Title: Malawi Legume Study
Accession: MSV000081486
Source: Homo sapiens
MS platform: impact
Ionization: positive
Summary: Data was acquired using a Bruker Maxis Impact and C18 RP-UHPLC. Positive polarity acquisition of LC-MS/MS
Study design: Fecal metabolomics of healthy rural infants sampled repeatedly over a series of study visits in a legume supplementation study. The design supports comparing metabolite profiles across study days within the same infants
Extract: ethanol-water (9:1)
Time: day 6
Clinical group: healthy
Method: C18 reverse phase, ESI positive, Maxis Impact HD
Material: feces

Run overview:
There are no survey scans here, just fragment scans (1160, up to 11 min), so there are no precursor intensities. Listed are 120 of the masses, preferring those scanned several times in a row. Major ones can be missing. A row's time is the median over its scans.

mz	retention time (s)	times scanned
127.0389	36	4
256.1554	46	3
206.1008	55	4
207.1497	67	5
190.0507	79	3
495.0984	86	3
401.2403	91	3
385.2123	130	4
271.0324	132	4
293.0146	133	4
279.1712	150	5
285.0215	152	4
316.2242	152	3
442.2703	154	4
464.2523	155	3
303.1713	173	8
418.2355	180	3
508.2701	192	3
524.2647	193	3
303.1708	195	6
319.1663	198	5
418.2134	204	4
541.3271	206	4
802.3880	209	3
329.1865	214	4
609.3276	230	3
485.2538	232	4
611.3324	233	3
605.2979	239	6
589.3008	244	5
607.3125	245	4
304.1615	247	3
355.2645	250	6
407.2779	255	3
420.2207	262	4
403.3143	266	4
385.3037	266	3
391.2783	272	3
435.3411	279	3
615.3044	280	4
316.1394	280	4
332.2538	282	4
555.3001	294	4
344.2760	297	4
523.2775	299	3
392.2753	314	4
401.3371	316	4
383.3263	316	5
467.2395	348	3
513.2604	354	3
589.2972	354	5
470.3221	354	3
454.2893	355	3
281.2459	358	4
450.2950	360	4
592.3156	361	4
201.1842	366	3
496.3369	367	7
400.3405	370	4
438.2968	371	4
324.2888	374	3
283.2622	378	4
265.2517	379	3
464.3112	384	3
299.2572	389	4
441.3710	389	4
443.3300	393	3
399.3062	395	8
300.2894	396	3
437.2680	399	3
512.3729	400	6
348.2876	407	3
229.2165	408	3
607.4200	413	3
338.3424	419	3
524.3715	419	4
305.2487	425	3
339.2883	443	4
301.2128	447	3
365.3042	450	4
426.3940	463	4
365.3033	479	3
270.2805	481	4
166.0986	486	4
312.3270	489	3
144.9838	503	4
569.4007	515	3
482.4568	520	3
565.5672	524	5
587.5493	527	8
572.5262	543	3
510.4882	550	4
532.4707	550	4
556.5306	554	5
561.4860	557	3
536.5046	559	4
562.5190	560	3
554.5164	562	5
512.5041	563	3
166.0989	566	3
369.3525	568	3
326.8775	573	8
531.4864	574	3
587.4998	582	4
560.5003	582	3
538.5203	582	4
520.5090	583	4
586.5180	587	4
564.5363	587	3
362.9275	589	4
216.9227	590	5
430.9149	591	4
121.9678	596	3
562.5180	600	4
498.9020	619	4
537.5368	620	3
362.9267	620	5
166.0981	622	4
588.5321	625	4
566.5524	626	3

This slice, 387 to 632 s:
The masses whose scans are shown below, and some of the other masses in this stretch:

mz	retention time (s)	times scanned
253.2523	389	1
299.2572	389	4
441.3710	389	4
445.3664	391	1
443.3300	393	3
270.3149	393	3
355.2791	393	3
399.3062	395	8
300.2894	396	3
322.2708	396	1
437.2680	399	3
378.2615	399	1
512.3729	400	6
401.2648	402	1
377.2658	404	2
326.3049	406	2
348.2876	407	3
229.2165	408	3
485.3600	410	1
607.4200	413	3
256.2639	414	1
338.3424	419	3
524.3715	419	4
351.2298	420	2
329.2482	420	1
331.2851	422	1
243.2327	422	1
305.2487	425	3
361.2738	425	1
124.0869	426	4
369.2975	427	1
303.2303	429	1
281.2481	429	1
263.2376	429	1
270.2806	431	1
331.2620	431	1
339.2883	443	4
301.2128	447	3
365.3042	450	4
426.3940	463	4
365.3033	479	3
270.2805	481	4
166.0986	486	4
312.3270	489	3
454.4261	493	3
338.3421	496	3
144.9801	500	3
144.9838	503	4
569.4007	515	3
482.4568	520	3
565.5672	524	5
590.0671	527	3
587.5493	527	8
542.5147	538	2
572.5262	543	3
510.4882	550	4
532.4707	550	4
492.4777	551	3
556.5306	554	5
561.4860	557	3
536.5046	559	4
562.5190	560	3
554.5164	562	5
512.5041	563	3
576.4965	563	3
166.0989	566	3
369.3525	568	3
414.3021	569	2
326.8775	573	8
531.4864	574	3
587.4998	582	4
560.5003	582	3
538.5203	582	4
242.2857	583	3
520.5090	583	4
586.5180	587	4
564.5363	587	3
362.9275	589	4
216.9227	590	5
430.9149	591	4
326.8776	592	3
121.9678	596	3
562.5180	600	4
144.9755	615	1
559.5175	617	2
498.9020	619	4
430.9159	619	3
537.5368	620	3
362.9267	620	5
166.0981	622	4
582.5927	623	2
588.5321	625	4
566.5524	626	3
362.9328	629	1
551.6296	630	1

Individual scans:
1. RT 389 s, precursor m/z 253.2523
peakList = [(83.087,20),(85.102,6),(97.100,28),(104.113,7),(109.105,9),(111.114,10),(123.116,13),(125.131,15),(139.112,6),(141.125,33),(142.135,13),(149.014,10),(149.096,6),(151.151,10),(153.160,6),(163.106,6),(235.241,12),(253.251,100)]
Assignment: Ion formula probably C17H33O+.

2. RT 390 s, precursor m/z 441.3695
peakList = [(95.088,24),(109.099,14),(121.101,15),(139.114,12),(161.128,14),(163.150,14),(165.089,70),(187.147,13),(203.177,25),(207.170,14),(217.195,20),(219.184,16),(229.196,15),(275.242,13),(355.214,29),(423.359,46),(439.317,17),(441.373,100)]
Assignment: Composition C30H49O2+; not identified further. This scan alone may not settle the call. Much of the strong signal is not assigned to this ion.

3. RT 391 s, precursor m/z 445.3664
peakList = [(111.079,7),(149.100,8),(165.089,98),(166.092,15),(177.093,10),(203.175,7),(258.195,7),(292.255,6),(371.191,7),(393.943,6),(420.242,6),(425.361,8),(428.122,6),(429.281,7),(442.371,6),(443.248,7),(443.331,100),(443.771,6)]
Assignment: Ion formula probably C29H49O3+. Much of the strong signal is not assigned to this ion.

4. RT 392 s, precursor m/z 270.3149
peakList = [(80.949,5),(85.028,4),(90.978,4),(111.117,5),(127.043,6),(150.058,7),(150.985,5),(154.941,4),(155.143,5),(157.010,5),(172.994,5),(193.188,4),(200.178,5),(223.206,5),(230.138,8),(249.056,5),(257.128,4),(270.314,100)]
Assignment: Ion formula probably C18H40N+. This scan alone may not settle the call.

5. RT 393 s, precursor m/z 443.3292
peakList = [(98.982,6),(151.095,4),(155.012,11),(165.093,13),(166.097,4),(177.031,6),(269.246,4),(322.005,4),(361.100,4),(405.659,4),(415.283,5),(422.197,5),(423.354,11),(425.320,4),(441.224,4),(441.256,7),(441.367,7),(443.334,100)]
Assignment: Precursor loses H2O to 425.320. Formula: undetermined. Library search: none.

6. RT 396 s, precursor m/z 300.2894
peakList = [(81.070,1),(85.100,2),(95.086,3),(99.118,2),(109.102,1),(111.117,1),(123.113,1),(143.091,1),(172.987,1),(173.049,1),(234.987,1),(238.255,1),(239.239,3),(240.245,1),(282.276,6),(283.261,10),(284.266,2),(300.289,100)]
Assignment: Composition C18H38NO2+; not identified further. This scan alone may not settle the call.

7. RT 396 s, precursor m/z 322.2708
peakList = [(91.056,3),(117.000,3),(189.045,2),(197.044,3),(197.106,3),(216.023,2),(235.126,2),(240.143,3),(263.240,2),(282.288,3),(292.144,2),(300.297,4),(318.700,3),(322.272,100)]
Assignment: Composition C18H37NNaO2+; not identified further. This ion alone may not settle the call.

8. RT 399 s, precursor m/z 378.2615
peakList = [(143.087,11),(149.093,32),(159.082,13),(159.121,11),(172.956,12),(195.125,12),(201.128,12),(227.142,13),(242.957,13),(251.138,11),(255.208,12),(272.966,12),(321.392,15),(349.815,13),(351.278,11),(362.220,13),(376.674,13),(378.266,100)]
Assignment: Ion formula probably C22H36NO4+. This scan alone may not settle the call.

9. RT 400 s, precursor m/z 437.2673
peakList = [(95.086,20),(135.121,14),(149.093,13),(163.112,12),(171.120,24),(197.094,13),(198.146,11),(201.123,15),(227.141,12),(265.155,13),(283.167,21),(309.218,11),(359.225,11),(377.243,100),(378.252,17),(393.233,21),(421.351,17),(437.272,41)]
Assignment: Ion formula probably C26H38NaO4+. (p = 0.55). Likely class: Steroids and steroid derivatives.
Peak assignments: 377.243: C24H34NaO2+ (loss of C2H4O2) | 359.225: C22H31O4+ (loss of C4H7Na) | 309.218: C20H30NaO+ | 283.167: C17H24NaO2+ | 265.155: C17H22NaO+ | 197.094: C12H14NaO+ | 163.112: C11H15O+ | 149.093: C8H14NaO+ | 95.086: C7H11+

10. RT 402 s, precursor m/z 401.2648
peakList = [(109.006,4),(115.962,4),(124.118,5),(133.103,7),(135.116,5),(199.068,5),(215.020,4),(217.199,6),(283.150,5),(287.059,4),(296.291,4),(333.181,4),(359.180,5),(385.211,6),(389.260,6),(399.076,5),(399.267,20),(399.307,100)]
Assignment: Composition C23H38NaO4+; not identified further. This ion alone may not settle the call. Much of the strong signal is not assigned to this ion.

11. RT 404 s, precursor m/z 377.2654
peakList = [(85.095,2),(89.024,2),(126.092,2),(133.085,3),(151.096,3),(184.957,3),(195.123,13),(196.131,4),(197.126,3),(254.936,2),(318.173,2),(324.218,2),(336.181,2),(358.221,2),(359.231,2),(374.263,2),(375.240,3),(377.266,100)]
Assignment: Ion formula probably C21H38NaO4+. This scan alone may not settle the call.

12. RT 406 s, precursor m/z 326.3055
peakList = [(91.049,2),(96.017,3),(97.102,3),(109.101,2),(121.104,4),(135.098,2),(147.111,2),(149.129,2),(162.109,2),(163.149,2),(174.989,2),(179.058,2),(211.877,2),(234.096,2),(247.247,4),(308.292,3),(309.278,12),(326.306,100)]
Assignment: Composition C20H40NO2+; not identified further.

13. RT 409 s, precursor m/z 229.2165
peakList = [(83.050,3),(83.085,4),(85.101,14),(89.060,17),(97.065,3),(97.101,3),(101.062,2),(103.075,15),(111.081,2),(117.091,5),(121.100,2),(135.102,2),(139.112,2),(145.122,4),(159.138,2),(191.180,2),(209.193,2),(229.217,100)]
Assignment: Likely the lipid FA 14:0 (C14H28O2, [M+H]+). (p = 0.76).
Peak assignments: 229.217: precursor | 159.138: C9H19O2+ (loss of C5H10) | 145.122: C8H17O2+ (loss of C6H12) | 117.091: C6H13O2+ | 111.081: C7H11O+ | 103.075: C5H11O2+ | 97.101: C7H13+ | 97.065: C6H9O+ | 85.101: C6H13+ | 83.085: C6H11+ | 83.050: C5H7O+

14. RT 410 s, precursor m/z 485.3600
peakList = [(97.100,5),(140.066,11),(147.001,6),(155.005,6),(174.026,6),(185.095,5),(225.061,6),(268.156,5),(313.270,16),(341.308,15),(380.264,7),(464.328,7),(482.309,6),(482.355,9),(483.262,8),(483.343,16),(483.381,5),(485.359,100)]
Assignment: Ion formula probably C31H49O4+. This scan alone may not settle the call.

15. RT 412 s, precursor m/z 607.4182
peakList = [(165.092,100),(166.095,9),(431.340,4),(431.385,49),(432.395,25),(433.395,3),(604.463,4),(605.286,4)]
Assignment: Ion formula probably C35H59O8+. This scan alone may not settle the call.

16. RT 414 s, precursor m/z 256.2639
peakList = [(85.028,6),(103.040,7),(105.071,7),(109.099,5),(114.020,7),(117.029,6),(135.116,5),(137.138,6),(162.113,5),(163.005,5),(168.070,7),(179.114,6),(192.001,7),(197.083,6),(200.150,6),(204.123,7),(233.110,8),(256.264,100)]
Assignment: Ion formula probably C16H34NO+. This scan alone may not settle the call.

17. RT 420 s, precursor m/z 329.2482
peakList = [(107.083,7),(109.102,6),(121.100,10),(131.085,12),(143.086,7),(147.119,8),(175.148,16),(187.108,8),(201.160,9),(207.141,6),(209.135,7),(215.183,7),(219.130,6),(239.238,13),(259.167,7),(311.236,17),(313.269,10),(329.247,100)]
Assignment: Composition C22H33O2+; not identified further.

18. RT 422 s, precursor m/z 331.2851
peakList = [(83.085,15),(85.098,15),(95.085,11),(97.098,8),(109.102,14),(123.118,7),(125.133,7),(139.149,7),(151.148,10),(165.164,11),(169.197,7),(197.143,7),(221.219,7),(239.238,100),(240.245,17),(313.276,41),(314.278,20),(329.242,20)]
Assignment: Tentatively the lipid MG 16:0 (C19H38O4, [M+H]+). (p = 0.62).
Peak assignments: 313.276: C19H37O3+ (loss of H2O) | 239.238: C16H31O+ (loss of C3H8O3) | 165.164: C12H21+ | 151.148: C11H19+ | 139.149: C10H19+ | 125.133: C9H17+ | 123.118: C9H15+ | 109.102: C8H13+ | 95.085: C7H11+ | 83.085: C6H11+

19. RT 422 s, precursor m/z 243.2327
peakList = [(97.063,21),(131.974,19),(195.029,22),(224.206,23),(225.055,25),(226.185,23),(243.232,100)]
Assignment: Ion formula probably C15H31O2+. This scan alone may not settle the call.

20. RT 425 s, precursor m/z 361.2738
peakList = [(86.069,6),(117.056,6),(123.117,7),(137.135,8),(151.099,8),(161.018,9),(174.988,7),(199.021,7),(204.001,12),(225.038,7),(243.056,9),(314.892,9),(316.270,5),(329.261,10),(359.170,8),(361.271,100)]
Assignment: Ion formula probably C21H38NaO3+. This ion alone may not settle the call.

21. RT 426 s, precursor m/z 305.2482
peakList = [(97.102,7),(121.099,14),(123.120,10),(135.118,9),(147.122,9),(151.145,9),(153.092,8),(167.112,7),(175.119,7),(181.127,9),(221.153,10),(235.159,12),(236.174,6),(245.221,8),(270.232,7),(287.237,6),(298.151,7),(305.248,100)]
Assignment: Composition C20H33O2+; not identified further.

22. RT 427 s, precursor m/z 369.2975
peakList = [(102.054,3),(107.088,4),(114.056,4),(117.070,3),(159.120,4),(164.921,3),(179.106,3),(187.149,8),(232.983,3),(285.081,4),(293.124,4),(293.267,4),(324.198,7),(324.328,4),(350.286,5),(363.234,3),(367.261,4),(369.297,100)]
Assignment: Ion formula probably C22H41O4+. This scan alone may not settle the call.

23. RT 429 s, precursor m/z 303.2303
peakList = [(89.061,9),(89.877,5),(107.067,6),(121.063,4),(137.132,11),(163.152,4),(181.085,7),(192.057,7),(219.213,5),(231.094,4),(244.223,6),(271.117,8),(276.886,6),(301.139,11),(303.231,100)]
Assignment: Ion formula probably C20H31O2+. This scan alone may not settle the call.

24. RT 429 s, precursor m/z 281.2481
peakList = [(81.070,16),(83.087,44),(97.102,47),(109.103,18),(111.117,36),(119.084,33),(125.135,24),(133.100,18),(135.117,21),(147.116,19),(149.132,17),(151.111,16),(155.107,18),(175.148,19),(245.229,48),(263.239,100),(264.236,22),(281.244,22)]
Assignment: Likely formula C18H32O2 ([M+H]+, ion C18H33O2+). (p = 0.81). Likely class: Fatty Acyls.
Peak assignments: 263.239: C18H31O+ (loss of H2O) | 155.107: C9H15O2+ | 151.111: C10H15O+ | 149.132: C11H17+ | 147.116: C11H15+ | 135.117: C10H15+ | 133.100: C10H13+ | 111.117: C8H15+ | 97.102: C7H13+ | 83.087: C6H11+ | 81.070: C6H9+

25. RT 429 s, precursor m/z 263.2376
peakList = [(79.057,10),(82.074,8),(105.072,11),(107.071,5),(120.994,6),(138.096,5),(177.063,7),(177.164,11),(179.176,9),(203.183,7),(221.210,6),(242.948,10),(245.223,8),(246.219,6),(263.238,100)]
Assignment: Composition C18H31O+; not identified further. This scan alone may not settle the call.

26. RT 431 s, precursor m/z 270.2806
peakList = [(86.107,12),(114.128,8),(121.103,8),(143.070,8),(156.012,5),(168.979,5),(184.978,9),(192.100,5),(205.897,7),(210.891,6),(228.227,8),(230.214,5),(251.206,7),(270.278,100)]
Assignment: Ion formula probably C17H36NO+. This scan alone may not settle the call.

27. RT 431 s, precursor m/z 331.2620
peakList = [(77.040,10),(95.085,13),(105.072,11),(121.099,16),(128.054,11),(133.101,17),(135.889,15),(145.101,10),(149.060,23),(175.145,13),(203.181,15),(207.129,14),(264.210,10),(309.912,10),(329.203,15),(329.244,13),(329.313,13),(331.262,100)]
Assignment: Ion formula probably C22H35O2+.

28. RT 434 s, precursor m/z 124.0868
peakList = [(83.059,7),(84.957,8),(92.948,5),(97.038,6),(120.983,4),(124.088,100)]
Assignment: Ion formula probably C6H10N3+.

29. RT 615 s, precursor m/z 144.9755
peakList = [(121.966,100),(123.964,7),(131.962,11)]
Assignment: Likely inorganic or metal-containing ion. (p = 0.80)

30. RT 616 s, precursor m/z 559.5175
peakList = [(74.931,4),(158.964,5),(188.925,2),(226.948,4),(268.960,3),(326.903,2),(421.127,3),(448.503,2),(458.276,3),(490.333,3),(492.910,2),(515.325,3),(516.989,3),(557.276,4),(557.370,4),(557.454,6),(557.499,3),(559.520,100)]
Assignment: Ion formula probably C34H68N2NaO2+. This ion alone may not settle the call.

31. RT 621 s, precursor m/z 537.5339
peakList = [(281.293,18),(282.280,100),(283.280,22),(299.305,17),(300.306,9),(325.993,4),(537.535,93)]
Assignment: Tentatively N-[2-(hexadecanoylamino)ethyl]hexadecanamide, CCCCCCCCCCCCCCCC(=O)NCCNC(=O)CCCCCCCCCCCCCCC or a related isomer (C34H68N2O2, [M+H]+). This scan alone may not settle the call. (p = 0.70).
Peak assignments: 537.535: precursor | 299.305: C18H39N2O+ | 282.280: C18H36NO+

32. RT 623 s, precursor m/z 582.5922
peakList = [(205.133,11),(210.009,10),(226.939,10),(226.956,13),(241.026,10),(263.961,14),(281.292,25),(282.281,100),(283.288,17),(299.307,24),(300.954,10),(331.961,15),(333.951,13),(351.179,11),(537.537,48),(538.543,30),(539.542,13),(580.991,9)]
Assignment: Tentatively N-[2-(hexadecanoylamino)ethyl]octadecanamide, CCCCCCCCCCCCCCCCCC(=O)NCCNC(=O)CCCCCCCCCCCCCCC or a related isomer (C36H72N2O2, [M+NH4]+). This scan alone may not settle the call. (p = 0.69).
Peak assignments: 537.537: C34H69N2O2+ (loss of C2H7N) | 299.307: C18H39N2O+ | 282.281: C18H36NO+

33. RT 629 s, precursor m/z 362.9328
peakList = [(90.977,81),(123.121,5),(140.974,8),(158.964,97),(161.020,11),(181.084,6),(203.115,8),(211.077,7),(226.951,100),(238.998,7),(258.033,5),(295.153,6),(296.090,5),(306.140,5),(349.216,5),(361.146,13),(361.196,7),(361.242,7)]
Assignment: Likely inorganic or metal-containing ion. (p = 0.80)

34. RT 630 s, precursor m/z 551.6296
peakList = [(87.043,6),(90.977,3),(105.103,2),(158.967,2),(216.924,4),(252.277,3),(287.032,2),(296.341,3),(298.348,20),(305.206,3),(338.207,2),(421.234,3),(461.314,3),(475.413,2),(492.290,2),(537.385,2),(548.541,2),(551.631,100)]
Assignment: Fragments with one fitting formula: 105.103 C4H13N2O+, 87.043 C4H7O2+. Formula: undetermined. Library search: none.

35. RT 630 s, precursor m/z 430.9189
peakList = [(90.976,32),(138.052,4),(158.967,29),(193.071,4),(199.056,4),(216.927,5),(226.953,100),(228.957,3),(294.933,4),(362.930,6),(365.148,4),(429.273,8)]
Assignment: Likely inorganic or metal-containing ion. (p = 0.80)

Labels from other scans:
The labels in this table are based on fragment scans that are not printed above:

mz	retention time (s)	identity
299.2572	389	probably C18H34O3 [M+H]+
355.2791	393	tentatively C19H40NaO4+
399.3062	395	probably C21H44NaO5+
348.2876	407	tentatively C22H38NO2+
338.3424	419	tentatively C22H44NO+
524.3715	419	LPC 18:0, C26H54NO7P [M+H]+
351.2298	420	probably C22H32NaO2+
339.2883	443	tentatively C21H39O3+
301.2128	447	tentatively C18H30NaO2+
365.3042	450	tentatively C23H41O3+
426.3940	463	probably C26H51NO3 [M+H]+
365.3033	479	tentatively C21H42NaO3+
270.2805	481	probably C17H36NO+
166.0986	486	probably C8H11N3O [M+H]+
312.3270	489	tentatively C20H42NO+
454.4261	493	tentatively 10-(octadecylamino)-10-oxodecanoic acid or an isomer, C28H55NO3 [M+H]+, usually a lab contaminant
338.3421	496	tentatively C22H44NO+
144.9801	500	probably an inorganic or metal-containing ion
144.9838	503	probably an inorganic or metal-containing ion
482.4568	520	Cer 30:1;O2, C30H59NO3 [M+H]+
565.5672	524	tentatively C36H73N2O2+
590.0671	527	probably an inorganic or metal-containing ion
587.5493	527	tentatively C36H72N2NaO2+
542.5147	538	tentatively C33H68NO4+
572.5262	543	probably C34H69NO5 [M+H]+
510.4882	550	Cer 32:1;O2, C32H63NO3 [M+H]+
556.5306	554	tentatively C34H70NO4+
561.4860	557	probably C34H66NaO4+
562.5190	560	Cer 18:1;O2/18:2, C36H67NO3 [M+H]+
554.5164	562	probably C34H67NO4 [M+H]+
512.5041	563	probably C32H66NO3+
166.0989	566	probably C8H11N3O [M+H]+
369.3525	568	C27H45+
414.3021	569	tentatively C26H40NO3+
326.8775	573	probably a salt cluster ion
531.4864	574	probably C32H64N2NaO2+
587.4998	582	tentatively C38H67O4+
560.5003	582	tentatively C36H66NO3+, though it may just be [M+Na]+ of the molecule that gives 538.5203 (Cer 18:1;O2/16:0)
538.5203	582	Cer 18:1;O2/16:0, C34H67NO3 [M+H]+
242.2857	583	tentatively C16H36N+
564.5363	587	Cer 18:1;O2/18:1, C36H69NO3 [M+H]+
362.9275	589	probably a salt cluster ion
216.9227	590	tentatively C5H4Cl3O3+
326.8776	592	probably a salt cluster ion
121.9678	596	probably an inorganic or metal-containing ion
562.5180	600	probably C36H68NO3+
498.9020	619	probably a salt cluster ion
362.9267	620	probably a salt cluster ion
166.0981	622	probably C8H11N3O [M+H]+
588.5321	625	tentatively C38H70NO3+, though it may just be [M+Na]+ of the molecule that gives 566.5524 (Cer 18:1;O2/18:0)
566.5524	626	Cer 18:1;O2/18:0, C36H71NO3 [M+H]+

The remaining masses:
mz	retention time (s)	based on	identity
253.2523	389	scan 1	tentatively C17H33O+
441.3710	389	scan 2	probably C30H49O2+ (the spectrum may be mixed)
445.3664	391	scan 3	tentatively C29H49O3+ (the spectrum may be mixed)
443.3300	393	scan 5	unlabelled
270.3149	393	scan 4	tentatively C18H40N+
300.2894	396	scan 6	probably C18H38NO2+
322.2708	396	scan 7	probably C18H37NNaO2+
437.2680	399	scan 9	tentatively C26H38NaO4+
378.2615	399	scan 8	tentatively C22H36NO4+
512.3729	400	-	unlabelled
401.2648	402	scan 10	probably C23H38NaO4+ (the spectrum may be mixed)
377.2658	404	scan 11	tentatively C21H38NaO4+
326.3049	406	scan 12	probably C20H40NO2+
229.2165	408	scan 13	likely FA 14:0, C14H28O2 [M+H]+
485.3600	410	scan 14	tentatively C31H49O4+
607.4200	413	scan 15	tentatively C35H59O8+
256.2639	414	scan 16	tentatively C16H34NO+
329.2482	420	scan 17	probably C22H33O2+
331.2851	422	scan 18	tentatively MG 16:0, C19H38O4 [M+H]+
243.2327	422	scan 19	tentatively C15H31O2+
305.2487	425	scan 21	probably C20H33O2+
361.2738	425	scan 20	tentatively C21H38NaO3+
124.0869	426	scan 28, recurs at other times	tentatively C6H10N3+ (perhaps background, or a peak's tail)
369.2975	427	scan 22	tentatively C22H41O4+
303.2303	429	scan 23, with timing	tentatively C20H31O2+, though it may just be [M+Na]+ of the molecule that gives 281.2481 (C18H32O2)
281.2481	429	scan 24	probably C18H32O2 [M+H]+
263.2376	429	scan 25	probably C18H31O+
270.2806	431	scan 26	tentatively C17H36NO+
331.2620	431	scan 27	tentatively C22H35O2+
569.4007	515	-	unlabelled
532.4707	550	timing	probably [M+Na]+ of the molecule that gives 510.4882 (Cer 32:1;O2)
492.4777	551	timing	probably [M+H-H2O]+ of the molecule that gives 510.4882 (Cer 32:1;O2)
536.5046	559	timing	probably [M+H-H2O]+ of the molecule that gives 554.5164 (C34H67NO4)
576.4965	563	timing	probably [M+Na]+ of the molecule that gives 554.5164 (C34H67NO4)
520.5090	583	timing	probably [M+H-H2O]+ of the molecule that gives 538.5203 (Cer 18:1;O2/16:0)
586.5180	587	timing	probably [M+Na]+ of the molecule that gives 564.5363 (Cer 18:1;O2/18:1)
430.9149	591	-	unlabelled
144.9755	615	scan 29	probably an inorganic or metal-containing ion
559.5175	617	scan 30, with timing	probably [M+Na]+ of the molecule that gives 537.5368 (tentatively N-[2-(hexadecanoylamino)ethyl]hexadecanamide or an isomer), usually a lab contaminant
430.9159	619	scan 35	probably an inorganic or metal-containing ion
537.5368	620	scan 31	tentatively N-[2-(hexadecanoylamino)ethyl]hexadecanamide or an isomer, C34H68N2O2 [M+H]+, usually a lab contaminant
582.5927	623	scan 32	tentatively N-[2-(hexadecanoylamino)ethyl]octadecanamide or an isomer, C36H72N2O2 [M+NH4]+, usually a lab contaminant
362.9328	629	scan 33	probably an inorganic or metal-containing ion
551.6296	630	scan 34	unlabelled

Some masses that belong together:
- At 550 s, 3 masses probably come from one molecule, Cer 32:1;O2 (C32H63NO3): 510.4882 [M+H]+, 532.4707 [M+Na]+ and 492.4777 [M+H-H2O]+.
- At 562 s, 3 masses probably come from one molecule, C34H67NO4: 554.5164 [M+H]+, 576.4965 [M+Na]+ and 536.5046 [M+H-H2O]+.
- At 582 s, 2 masses probably come from one molecule, Cer 18:1;O2/16:0 (C34H67NO3): 538.5203 [M+H]+ and 520.5090 [M+H-H2O]+.
- At 587 s, 2 masses probably come from one molecule, Cer 18:1;O2/18:1 (C36H69NO3): 564.5363 [M+H]+ and 586.5180 [M+Na]+.
- At 620 s, 2 masses probably come from one molecule, tentatively N-[2-(hexadecanoylamino)ethyl]hexadecanamide or an isomer (C34H68N2O2), usually a lab contaminant: 537.5368 [M+H]+ and 559.5175 [M+Na]+.